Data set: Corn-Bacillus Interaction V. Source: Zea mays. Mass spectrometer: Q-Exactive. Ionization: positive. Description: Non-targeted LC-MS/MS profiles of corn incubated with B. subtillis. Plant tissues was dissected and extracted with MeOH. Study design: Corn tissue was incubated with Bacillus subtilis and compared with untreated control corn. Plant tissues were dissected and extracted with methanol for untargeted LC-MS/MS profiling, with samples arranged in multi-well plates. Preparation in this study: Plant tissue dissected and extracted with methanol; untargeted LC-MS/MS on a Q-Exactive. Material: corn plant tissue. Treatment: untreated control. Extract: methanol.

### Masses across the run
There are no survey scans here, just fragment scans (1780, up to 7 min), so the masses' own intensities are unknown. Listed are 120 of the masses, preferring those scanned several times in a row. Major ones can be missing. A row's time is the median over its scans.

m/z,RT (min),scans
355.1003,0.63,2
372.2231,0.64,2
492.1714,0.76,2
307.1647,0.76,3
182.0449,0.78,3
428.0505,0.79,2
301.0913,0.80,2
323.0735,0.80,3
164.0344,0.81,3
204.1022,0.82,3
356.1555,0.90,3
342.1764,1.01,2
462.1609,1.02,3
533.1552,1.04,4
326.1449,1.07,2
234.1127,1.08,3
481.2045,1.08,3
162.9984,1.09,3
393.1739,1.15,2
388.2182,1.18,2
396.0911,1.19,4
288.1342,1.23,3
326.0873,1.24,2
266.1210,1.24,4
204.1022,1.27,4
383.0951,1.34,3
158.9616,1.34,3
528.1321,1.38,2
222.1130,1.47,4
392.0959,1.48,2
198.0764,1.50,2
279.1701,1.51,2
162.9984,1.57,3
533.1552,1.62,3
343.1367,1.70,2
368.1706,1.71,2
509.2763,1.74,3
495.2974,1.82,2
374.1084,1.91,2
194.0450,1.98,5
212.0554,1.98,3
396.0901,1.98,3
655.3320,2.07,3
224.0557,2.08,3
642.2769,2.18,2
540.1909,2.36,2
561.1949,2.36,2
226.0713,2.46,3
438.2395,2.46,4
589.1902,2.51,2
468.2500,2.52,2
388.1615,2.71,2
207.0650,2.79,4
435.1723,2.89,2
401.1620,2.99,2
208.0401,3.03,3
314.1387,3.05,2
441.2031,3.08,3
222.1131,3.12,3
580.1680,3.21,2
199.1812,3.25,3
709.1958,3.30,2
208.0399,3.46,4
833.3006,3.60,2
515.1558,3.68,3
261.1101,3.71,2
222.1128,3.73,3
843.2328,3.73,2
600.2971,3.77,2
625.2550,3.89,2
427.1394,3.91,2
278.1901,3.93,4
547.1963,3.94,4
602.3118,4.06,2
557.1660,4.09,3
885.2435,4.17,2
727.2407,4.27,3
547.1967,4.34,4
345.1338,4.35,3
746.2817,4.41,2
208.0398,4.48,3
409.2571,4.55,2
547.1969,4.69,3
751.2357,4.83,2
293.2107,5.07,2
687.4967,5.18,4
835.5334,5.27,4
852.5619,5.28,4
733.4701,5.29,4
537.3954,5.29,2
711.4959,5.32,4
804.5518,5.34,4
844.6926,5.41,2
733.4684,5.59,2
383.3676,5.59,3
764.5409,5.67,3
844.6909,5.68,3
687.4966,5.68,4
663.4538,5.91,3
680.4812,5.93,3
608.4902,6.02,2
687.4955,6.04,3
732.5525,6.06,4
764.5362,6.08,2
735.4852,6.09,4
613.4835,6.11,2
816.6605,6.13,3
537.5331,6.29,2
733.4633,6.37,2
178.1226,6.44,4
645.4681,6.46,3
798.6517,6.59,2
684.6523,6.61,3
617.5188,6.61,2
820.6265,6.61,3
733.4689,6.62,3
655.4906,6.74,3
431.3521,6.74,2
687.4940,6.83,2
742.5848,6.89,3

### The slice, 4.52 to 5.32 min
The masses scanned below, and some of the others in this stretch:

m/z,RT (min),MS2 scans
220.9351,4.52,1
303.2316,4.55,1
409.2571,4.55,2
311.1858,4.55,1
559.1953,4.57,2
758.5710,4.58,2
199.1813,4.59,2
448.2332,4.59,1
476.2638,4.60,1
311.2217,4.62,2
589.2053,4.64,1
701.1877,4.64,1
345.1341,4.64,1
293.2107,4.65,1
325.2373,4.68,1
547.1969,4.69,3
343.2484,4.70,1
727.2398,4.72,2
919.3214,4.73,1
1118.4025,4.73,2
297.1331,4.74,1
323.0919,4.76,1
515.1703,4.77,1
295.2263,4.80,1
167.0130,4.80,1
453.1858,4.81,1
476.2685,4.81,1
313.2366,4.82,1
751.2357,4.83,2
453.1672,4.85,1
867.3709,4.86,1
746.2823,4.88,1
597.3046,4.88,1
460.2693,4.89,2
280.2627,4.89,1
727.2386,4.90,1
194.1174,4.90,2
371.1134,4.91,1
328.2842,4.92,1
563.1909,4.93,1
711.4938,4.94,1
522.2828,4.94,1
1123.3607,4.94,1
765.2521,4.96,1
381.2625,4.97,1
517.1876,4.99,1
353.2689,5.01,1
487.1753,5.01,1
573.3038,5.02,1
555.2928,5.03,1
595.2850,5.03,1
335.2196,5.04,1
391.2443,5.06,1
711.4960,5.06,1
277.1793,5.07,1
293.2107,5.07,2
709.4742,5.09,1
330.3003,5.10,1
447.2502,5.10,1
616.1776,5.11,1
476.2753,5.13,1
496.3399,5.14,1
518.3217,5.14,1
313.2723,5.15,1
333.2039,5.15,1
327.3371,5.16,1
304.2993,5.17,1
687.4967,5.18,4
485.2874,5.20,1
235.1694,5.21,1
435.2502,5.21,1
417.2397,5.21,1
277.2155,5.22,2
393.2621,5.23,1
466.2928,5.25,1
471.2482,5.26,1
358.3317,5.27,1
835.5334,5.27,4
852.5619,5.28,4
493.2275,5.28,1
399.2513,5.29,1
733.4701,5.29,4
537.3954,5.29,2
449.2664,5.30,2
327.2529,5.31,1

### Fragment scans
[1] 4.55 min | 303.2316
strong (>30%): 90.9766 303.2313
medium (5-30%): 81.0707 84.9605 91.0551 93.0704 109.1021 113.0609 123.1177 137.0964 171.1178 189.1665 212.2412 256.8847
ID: Composition C20H31O2+; not identified further. This scan alone may not settle the call.

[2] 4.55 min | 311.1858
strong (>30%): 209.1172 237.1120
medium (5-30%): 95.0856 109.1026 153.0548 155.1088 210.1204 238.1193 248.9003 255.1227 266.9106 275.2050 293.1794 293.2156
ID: Tentative composition C17H27O5+. Confidence 0.58.
Fragment ions:
- 255.1227 = C13H19O5+ loss of C4H8
- 238.1193 = C13H18O4+•
- 237.1120 = C13H17O4+ loss of C4H10O
- 209.1172 = C12H17O3+
- 153.0548 = C8H9O3+
- 95.0856 = C7H11+

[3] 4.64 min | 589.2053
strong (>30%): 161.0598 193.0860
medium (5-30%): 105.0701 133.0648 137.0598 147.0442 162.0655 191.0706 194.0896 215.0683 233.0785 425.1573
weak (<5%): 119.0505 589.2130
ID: Tentative composition C31H34NaO10+. Confidence 0.58.
Fragment ions:
- 425.1573 = C22H26NaO7+
- 233.0785 = C11H14NaO4+
- 215.0683 = C11H12NaO3+
- 193.0860 = C11H13O3+
- 191.0706 = C11H11O3+
- 161.0598 = C10H9O2+
- 147.0442 = C9H7O2+
- 137.0598 = C8H9O2+
- 133.0648 = C9H9O+
- 105.0701 = C8H9+

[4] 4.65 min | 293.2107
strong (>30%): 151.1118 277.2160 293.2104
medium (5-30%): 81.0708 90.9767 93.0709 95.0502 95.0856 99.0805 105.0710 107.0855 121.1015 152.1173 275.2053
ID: C18H29O3+; most likely C18H28O3 as [M+H]+. No structure assigned. Confidence 0.82. Likely class: Fatty Acyls. This scan alone may not settle the call.
Fragment ions:
- 293.2104 = precursor
- 151.1118 = C10H15O+
- 121.1015 = C9H13+
- 107.0855 = C8H11+
- 99.0805 = C6H11O+
- 95.0856 = C7H11+
- 95.0502 = C6H7O+
- 93.0709 = C7H9+
- 81.0708 = C6H9+

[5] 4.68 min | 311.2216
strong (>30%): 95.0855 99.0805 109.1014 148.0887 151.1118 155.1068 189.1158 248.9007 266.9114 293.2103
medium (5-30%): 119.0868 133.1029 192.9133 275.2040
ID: Composition C18H31O4+; not identified further. This scan alone may not settle the call. Confidence 0.98.
Fragment ions:
- 293.2103 = C18H29O3+ loss of H2O
- 155.1068 = C9H15O2+
- 151.1118 = C10H15O+
- 148.0887 = C10H12O+•
- 109.1014 = C8H13+
- 99.0805 = C6H11O+
- 95.0855 = C7H11+

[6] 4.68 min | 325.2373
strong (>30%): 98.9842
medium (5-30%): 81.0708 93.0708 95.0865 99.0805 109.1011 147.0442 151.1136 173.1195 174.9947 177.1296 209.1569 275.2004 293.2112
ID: Composition C19H33O4+; not identified further. This scan alone may not settle the call. Much of the strong signal is not assigned to this ion.

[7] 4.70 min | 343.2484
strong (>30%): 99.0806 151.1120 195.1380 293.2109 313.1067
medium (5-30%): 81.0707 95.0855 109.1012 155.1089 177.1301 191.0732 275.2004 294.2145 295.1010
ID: C19H35O5+; most likely C19H34O5 as [M+H]+. No structure assigned. This scan alone may not settle the call. Confidence 0.88.
Fragment ions:
- 293.2109 = C18H29O3+
- 275.2004 = C18H27O2+
- 195.1380 = C12H19O2+
- 151.1120 = C10H15O+
- 109.1012 = C8H13+
- 99.0806 = C6H11O+
- 95.0855 = C7H11+
- 81.0707 = C6H9+

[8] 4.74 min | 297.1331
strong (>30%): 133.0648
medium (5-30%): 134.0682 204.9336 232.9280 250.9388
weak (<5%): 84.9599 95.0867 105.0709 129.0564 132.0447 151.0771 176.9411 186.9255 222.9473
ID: C15H21O6+; most likely C15H20O6 as [M+H]+. No structure assigned. Confidence 0.87.
Fragment ions:
- 133.0648 = C9H9O+

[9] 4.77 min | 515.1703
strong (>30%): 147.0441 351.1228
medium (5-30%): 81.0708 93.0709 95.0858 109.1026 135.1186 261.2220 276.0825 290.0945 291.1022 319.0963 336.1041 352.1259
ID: C30H27O8+; most likely C30H26O8 as [M+H]+. No structure assigned. Confidence 0.90.
Fragment ions:
- 351.1228 = C21H19O5+
- 319.0963 = C20H15O4+
- 291.1022 = C19H15O3+
- 290.0945 = C19H14O3+•
- 147.0441 = C9H7O2+
- 95.0858 = C7H11+
- 93.0709 = C7H9+
- 81.0708 = C6H9+

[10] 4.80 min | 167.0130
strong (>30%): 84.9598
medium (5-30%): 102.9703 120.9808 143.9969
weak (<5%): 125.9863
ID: Reads as inorganic or metal-containing ion. Confidence 0.80.

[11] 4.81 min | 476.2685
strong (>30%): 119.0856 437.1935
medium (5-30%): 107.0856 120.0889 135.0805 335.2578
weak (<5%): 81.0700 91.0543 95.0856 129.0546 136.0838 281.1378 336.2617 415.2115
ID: Fragments with one fitting formula: 135.0805 C9H11O+, 119.0856 C9H11+, 107.0856 C8H11+.

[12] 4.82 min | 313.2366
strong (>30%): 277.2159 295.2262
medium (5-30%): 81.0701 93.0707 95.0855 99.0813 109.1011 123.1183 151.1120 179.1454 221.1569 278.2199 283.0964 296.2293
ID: C18H33O4+; most likely C18H32O4 as [M+H]+. No structure assigned. Confidence 0.82.
Fragment ions:
- 295.2262 = C18H31O3+ loss of H2O
- 277.2159 = C18H29O2+ loss of 2 H2O
- 151.1120 = C10H15O+
- 109.1011 = C8H13+
- 99.0813 = C6H11O+
- 95.0855 = C7H11+
- 93.0707 = C7H9+
- 81.0701 = C6H9+

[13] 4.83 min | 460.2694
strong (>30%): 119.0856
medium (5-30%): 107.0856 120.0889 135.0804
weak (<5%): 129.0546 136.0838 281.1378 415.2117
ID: C26H38NO6+; most likely C26H34O6 as [M+NH4]+. No structure assigned. This scan alone may not settle the call. Confidence 0.73.
Fragment ions:
- 135.0804 = C9H11O+
- 119.0856 = C9H11+
- 107.0856 = C8H11+

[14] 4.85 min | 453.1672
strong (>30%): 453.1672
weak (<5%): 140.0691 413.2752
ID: Tentative composition C24H30KO6+. This scan alone may not settle the call.

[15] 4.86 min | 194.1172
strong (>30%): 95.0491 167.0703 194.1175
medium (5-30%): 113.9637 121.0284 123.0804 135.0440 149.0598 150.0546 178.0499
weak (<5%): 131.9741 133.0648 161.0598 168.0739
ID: Composition C11H16NO2+; not identified further. Confidence 0.92.
Fragment ions:
- 194.1175 = precursor
- 150.0546 = C8H8NO2+ loss of C3H8
- 149.0598 = C9H9O2+ loss of C2H7N
- 135.0440 = C8H7O2+ loss of C3H9N
- 123.0804 = C8H11O+ loss of C3H5NO
- 121.0284 = C7H5O2+ loss of C4H11N
- 95.0491 = C6H7O+ loss of C5H9NO

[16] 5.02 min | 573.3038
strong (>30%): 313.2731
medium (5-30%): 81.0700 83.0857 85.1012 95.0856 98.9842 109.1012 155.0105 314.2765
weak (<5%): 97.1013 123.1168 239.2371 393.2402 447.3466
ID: Probably LPI 16:0, C25H49O12P, as [M+H]+. Confidence 0.87.
Fragment ions:
- 313.2731 = C19H37O3+
- 239.2371 = C16H31O+
- 155.0105 = C3H8O5P+
- 123.1168 = C9H15+
- 109.1012 = C8H13+
- 98.9842 = H4O4P+
- 95.0856 = C7H11+
- 85.1012 = C6H13+
- 83.0857 = C6H11+
- 81.0700 = C6H9+

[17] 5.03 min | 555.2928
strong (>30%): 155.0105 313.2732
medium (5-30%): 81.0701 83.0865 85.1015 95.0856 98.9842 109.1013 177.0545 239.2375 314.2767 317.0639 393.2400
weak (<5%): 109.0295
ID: Appears at about the same time as scan 16, and the two masses fit one molecule, C25H49O12P, as [M+H]+ there and [M+H-H2O]+ here. Probably LPI 16:0, C25H49O12P, as [M+H-H2O]+. Confidence 0.81.
Fragment ions:
- 393.2400 = C19H38O6P+
- 317.0639 = C9H18O10P+
- 313.2732 = C19H37O3+
- 239.2375 = C16H31O+
- 177.0545 = C10H9O3+
- 155.0105 = C3H8O5P+
- 109.1013 = C8H13+
- 98.9842 = H4O4P+
- 95.0856 = C7H11+
- 85.1015 = C6H13+
- 83.0865 = C6H11+
- 81.0701 = C6H9+

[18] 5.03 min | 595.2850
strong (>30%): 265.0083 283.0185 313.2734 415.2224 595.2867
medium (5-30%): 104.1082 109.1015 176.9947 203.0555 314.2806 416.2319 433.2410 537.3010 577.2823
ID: Appears at about the same time as scan 16, and the two masses fit one molecule, C25H49O12P, as [M+H]+ there and [M+Na]+ here. Probably LPI 16:0, C25H49O12P, as [M+Na]+. Confidence 0.80.
Fragment ions:
- 595.2867 = precursor
- 433.2410 = C19H38NaO9+
- 415.2224 = C19H37NaO6P+
- 313.2734 = C19H37O3+
- 283.0185 = C6H13NaO9P+
- 265.0083 = C6H11NaO8P+
- 203.0555 = C8H11O6+
- 109.1015 = C8H13+

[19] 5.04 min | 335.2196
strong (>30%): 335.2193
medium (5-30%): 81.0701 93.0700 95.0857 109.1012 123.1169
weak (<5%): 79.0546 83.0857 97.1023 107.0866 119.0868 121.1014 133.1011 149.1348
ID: C18H32NaO4+; most likely C18H32O4 as [M+Na]+. No structure assigned. Confidence 0.89.
Fragment ions:
- 335.2193 = precursor
- 133.1011 = C10H13+
- 123.1169 = C9H15+
- 121.1014 = C9H13+
- 109.1012 = C8H13+
- 107.0866 = C8H11+
- 95.0857 = C7H11+
- 93.0700 = C7H9+
- 83.0857 = C6H11+
- 81.0701 = C6H9+
- 79.0546 = C6H7+

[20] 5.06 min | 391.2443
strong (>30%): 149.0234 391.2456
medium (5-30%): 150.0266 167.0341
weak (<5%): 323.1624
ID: Tentative composition C21H36NaO5+. Confidence 0.72.
Fragment ions:
- 391.2456 = precursor
- 167.0341 = C8H7O4+
- 149.0234 = C8H5O3+

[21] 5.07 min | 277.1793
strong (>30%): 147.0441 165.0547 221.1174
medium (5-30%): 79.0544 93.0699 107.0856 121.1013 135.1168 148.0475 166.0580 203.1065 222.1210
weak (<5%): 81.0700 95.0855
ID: Likely 3,5-Di-tert-butyl-4-hydroxycinnamic acid, (E)-, CC(C)(C)c1cc(C=CC(=O)O)cc(C(C)(C)C)c1O (C17H24O3, [M+H]+). Confidence 0.71.
Fragment ions:
- 221.1174 = C13H17O3+ from *c1cc(C=CC(=O)O)cc(C(C)(C)C)c1O
- 203.1065 = C13H15O2+ loss of C4H10O
- 165.0547 = C9H9O3+
- 147.0441 = C9H7O2+ coumaroyl acylium
- 135.1168 = C10H15+
- 121.1013 = C9H13+
- 107.0856 = C8H11+
- 95.0855 = C7H11+
- 93.0699 = C7H9+
- 81.0700 = C6H9+
- 79.0544 = C6H7+
Candidates for C17H24O3 [M+H]+, with the chance of each:
- 3,5-Di-tert-butyl-4-hydroxycinnamic acid, (E)-, CC(C)(C)c1cc(C=CC(=O)O)cc(C(C)(C)C)c1O: 0.71
- something else: 0.29

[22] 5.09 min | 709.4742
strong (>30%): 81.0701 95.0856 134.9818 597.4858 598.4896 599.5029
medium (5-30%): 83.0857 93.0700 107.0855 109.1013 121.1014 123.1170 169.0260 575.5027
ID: C38H71NaO8P+; most likely C38H71O8P as [M+Na]+. No structure assigned. Confidence 0.94.
Fragment ions:
- 599.5029 = C37H68NaO4+
- 134.9818 = CH5NaO4P+
- 123.1170 = C9H15+
- 121.1014 = C9H13+
- 109.1013 = C8H13+
- 107.0855 = C8H11+
- 95.0856 = C7H11+
- 93.0700 = C7H9+
- 83.0857 = C6H11+
- 81.0701 = C6H9+

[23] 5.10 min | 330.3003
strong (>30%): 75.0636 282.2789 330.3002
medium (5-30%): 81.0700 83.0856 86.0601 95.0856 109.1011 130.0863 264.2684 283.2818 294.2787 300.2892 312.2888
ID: Composition C19H40NO3+; not identified further. Confidence 0.99.
Fragment ions:
- 330.3002 = precursor
- 312.2888 = C19H38NO2+ loss of H2O
- 300.2892 = C18H38NO2+ loss of CH2O
- 294.2787 = C19H36NO+ loss of 2 H2O
- 282.2789 = C18H36NO+ loss of CH4O2
- 264.2684 = C18H34N+
- 130.0863 = C6H12NO2+
- 109.1011 = C8H13+
- 95.0856 = C7H11+
- 86.0601 = C4H8NO+
- 83.0856 = C6H11+
- 81.0700 = C6H9+

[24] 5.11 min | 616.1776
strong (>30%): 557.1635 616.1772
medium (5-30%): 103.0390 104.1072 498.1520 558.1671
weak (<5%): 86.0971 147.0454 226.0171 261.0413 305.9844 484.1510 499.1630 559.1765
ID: Fragments with one fitting formula: 104.1072 C5H14NO+, 103.0390 C4H7O3+.

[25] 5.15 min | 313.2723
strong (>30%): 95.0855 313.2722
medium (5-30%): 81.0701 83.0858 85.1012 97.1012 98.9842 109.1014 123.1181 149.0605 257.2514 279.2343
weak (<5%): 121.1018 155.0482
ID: A weak lead: MG 16:0, C19H38O4, [M+H-H2O]+. Confidence 0.52.
Fragment ions:
- 313.2722 = precursor
- 121.1018 = C9H13+
- 109.1014 = C8H13+
- 97.1012 = C7H13+
- 95.0855 = C7H11+
- 85.1012 = C6H13+
- 83.0858 = C6H11+
- 81.0701 = C6H9+

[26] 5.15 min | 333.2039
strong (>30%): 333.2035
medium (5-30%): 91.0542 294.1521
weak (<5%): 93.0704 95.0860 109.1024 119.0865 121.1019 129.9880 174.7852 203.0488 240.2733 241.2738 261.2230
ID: Composition C18H30NaO4+; not identified further. This scan alone may not settle the call.

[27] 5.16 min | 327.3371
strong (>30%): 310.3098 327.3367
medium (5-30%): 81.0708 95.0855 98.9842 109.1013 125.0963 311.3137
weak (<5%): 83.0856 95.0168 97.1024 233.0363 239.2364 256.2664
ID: Tentative formulas, best first: C20H43N2O+ 0.87. Top candidate: [M+H]+ of C20H42N2O. Assuming C20H43N2O+: peaks explained: 310.3098 C20H40NO+, 239.2364 C16H31O+, 125.0963 C8H13O+, 109.1013 C8H13+, 95.0855 C7H11+, 83.0856 C6H11+, 81.0708 C6H9+. Neutral losses: NH3 to 310.3098.

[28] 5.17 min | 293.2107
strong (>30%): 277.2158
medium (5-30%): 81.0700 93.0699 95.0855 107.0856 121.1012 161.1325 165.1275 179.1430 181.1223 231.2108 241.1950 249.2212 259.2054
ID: Tentative composition C18H29O3+. Confidence 0.77.
Fragment ions:
- 249.2212 = C17H29O+ loss of CO2
- 231.2108 = C17H27+ loss of CH2O3
- 181.1223 = C11H17O2+
- 179.1430 = C12H19O+
- 165.1275 = C11H17O+
- 161.1325 = C12H17+
- 121.1012 = C9H13+
- 107.0856 = C8H11+
- 95.0855 = C7H11+
- 93.0699 = C7H9+
- 81.0700 = C6H9+

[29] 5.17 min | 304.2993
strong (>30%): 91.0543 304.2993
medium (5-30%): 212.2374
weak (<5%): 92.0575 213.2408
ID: [M]+ of C21H38N; a weak lead is Benzododecinium, CCCCCCCCCCCC[N+](C)(C)Cc1ccccc1 or something close to it. Confidence 0.67.
Fragment ions:
- 304.2993 = precursor
- 212.2374 = C14H30N+ loss of C7H8
- 91.0543 = C7H7+

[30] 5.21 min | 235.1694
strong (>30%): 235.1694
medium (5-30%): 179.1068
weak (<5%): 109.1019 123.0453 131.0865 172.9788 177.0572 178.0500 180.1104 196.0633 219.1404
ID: Composition C15H23O2+; not identified further. This scan alone may not settle the call. Confidence 0.97.
Fragment ions:
- 235.1694 = precursor
- 179.1068 = C11H15O2+ loss of C4H8

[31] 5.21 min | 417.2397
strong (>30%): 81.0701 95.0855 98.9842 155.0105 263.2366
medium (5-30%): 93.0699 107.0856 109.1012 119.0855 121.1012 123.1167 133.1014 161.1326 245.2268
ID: Tentative composition C21H38O6P+. Confidence 0.64.
Fragment ions:
- 263.2366 = C18H31O+
- 245.2268 = C18H29+
- 161.1326 = C12H17+
- 155.0105 = C3H8O5P+
- 133.1014 = C10H13+
- 123.1167 = C9H15+
- 121.1012 = C9H13+
- 119.0855 = C9H11+
- 109.1012 = C8H13+
- 107.0856 = C8H11+
- 98.9842 = H4O4P+
- 95.0855 = C7H11+
- 93.0699 = C7H9+
- 81.0701 = C6H9+
Candidates for C21H37O6P [M+H]+, with the chance of each:
- CPA(18:2(9Z,12Z)/0:0), CCCCCC=CCC=CCCCCCCCC(=O)OCC1COP(=O)(O)O1: 0.43
- something else: 0.57

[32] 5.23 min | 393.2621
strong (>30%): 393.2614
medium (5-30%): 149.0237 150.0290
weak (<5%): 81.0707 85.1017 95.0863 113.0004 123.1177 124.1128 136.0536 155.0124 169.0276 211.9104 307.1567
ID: Tentative composition C21H38NaO5+.

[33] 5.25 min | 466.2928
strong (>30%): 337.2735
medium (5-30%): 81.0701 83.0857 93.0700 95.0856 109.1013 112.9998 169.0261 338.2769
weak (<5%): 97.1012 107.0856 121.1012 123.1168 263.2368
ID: [M+NH4]+ of C22H41O7P; a weak lead is CCCCCC=CCC=CCCCCCCCC(=O)OCC(O)COP(=O)(O)OC or something close to it. Confidence 0.52.
Fragment ions:
- 337.2735 = C21H37O3+
- 263.2368 = C18H31O+
- 169.0261 = C4H10O5P+
- 123.1168 = C9H15+
- 121.1012 = C9H13+
- 112.9998 = CH6O4P+
- 109.1013 = C8H13+
- 97.1012 = C7H13+
- 95.0856 = C7H11+
- 93.0700 = C7H9+
- 83.0857 = C6H11+
- 81.0701 = C6H9+

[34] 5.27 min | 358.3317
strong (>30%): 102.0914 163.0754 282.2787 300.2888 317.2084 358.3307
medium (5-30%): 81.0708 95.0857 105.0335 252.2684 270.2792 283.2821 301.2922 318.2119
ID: C21H44NO3+; most likely C21H43NO3 as [M+H]+. No structure assigned. Confidence 0.79.
Fragment ions:
- 358.3307 = precursor
- 300.2888 = C18H38NO2+ loss of C3H6O
- 282.2787 = C18H36NO+ loss of C3H8O2
- 270.2792 = C17H36NO+ loss of C4H8O2
- 252.2684 = C17H34N+
- 102.0914 = C5H12NO+
- 95.0857 = C7H11+
- 81.0708 = C6H9+

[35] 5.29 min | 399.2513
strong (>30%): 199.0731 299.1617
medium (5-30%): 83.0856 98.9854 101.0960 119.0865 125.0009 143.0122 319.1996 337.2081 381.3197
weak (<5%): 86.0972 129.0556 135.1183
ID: Likely Tri(butoxyethyl)phosphate, CCCCOCCOP(=O)(OCCOCCCC)OCCOCCCC (C18H39O7P, [M+H]+). Confidence 0.87.
Fragment ions:
- 299.1617 = C12H28O6P+ from *OP(=O)(OCCOCCCC)OCCOCCCC
- 199.0731 = C6H16O5P+
- 129.0556 = C6H9O3+
- 125.0009 = C2H6O4P+
- 119.0865 = C9H11+
- 101.0960 = C6H13O+ from *CCOCCCC
- 83.0856 = C6H11+
Candidates for C18H39O7P [M+H]+, with the chance of each:
- Tri(butoxyethyl)phosphate, CCCCOCCOP(=O)(OCCOCCCC)OCCOCCCC: 0.87
- something else: 0.13

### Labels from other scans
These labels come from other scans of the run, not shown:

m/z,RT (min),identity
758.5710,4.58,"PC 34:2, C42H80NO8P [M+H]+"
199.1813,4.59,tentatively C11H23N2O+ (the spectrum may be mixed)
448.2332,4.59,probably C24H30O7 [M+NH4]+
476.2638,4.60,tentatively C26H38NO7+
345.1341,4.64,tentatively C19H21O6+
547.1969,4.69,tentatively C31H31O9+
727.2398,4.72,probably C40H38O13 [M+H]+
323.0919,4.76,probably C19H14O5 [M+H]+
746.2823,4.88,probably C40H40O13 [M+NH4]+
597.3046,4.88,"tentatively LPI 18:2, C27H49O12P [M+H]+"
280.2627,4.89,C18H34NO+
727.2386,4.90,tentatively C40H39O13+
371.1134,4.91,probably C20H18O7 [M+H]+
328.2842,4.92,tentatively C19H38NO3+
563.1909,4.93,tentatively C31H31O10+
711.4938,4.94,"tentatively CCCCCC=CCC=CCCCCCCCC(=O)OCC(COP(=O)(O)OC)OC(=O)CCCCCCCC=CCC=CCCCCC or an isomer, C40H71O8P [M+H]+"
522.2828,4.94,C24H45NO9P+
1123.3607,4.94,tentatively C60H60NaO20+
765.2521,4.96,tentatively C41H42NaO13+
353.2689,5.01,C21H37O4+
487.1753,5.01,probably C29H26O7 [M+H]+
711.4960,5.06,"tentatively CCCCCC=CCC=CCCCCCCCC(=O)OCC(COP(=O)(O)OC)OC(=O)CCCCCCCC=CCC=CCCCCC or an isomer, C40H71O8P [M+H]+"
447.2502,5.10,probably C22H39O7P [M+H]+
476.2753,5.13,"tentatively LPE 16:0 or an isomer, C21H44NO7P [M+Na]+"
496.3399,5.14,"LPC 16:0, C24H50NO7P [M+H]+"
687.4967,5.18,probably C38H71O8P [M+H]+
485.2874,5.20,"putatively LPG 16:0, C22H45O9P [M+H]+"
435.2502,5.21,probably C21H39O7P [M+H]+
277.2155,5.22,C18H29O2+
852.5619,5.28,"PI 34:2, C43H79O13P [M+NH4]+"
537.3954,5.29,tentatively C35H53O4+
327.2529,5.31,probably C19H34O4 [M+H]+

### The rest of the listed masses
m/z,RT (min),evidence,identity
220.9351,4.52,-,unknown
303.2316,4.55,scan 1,probably C20H31O2+
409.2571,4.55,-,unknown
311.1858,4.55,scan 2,tentatively C17H27O5+
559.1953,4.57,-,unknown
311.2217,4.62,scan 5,probably C18H31O4+
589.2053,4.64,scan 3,tentatively C31H34NaO10+
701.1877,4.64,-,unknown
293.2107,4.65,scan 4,probably C18H28O3 [M+H]+
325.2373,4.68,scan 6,probably C19H33O4+ (the spectrum may be mixed)
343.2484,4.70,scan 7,probably C19H34O5 [M+H]+
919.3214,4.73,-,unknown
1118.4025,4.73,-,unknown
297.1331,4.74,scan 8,probably C15H20O6 [M+H]+
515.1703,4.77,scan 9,probably C30H26O8 [M+H]+
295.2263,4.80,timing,probably [M+H-H2O]+ of the molecule that gives 313.2366 (C18H32O4)
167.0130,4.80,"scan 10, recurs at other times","probably an inorganic or metal-containing ion (perhaps background, or a peak's tail)"
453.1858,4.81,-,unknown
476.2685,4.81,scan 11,unknown
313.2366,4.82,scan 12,probably C18H32O4 [M+H]+
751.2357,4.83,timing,probably [M+Na]+ of the molecule that gives 746.2823 (C40H40O13)
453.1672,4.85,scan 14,tentatively C24H30KO6+
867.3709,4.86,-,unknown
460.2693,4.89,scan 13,probably C26H34O6 [M+NH4]+
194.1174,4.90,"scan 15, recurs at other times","C11H16NO2+ (perhaps background, or a peak's tail)"
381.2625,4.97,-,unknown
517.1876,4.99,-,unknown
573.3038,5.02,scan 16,"likely LPI 16:0, C25H49O12P [M+H]+"
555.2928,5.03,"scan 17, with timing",probably [M+H-H2O]+ of the molecule that gives 573.3038 (likely LPI 16:0)
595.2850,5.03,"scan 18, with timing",probably [M+Na]+ of the molecule that gives 573.3038 (likely LPI 16:0)
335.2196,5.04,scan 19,probably C18H32O4 [M+Na]+
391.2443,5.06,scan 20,tentatively C21H36NaO5+
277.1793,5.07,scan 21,"likely 3,5-Di-tert-butyl-4-hydroxycinnamic acid, (E)-, C17H24O3 [M+H]+, usually a lab contaminant"
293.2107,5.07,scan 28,tentatively C18H29O3+
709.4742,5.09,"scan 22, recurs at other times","probably C38H71O8P [M+Na]+ (perhaps background, or a peak's tail)"
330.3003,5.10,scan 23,C19H40NO3+
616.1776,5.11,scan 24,unknown
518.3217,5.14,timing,probably [M+Na]+ of the molecule that gives 496.3399 (LPC 16:0)
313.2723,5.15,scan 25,"tentatively MG 16:0, C19H38O4 [M+H-H2O]+"
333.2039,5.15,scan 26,probably C18H30NaO4+
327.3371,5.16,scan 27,unknown
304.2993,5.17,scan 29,"tentatively Benzododecinium or an isomer, C21H38N [M]+, usually a lab contaminant"
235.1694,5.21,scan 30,probably C15H23O2+
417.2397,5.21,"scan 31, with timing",probably [M+H-H2O]+ of the molecule that gives 435.2502 (C21H39O7P)
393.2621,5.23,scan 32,tentatively C21H38NaO5+
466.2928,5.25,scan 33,"tentatively CCCCCC=CCC=CCCCCCCCC(=O)OCC(O)COP(=O)(O)OC or an isomer, C22H41O7P [M+NH4]+"
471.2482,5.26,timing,probably [M+Na]+ of the molecule that gives 466.2928 (tentatively CCCCCC=CCC=CCCCCCCCC(=O)OCC(O)COP(=O)(O)OC or an isomer)
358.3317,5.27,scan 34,probably C21H43NO3 [M+H]+
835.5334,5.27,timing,probably [M+H]+ of the molecule that gives 852.5619 (PI 34:2)
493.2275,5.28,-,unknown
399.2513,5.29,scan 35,"likely Tri(butoxyethyl)phosphate, C18H39O7P [M+H]+, usually a lab contaminant"
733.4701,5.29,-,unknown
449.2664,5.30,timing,probably [M+H]+ of the molecule that gives 466.2928 (tentatively CCCCCC=CCC=CCCCCCCCC(=O)OCC(O)COP(=O)(O)OC or an isomer)

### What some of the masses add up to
- At 4.82 min, 2 masses probably come from one molecule, C18H32O4: 313.2366 [M+H]+ and 295.2263 [M+H-H2O]+.
- At 4.88 min, 2 masses probably come from one molecule, C40H40O13: 746.2823 [M+NH4]+ and 751.2357 [M+Na]+.
- At 5.02 min, 3 masses probably come from one molecule, likely LPI 16:0 (C25H49O12P): 573.3038 [M+H]+, 595.2850 [M+Na]+ and 555.2928 [M+H-H2O]+.
- At 5.14 min, 2 masses probably come from one molecule, LPC 16:0 (C24H50NO7P): 496.3399 [M+H]+ and 518.3217 [M+Na]+.
- At 5.21 min, 2 masses probably come from one molecule, C21H39O7P: 435.2502 [M+H]+ and 417.2397 [M+H-H2O]+.
- At 5.25 min, 3 masses probably come from one molecule, tentatively CCCCCC=CCC=CCCCCCCCC(=O)OCC(O)COP(=O)(O)OC or an isomer (C22H41O7P): 466.2928 [M+NH4]+, 449.2664 [M+H]+ and 471.2482 [M+Na]+.
- At 5.28 min, 2 masses probably come from one molecule, PI 34:2 (C43H79O13P): 852.5619 [M+NH4]+ and 835.5334 [M+H]+.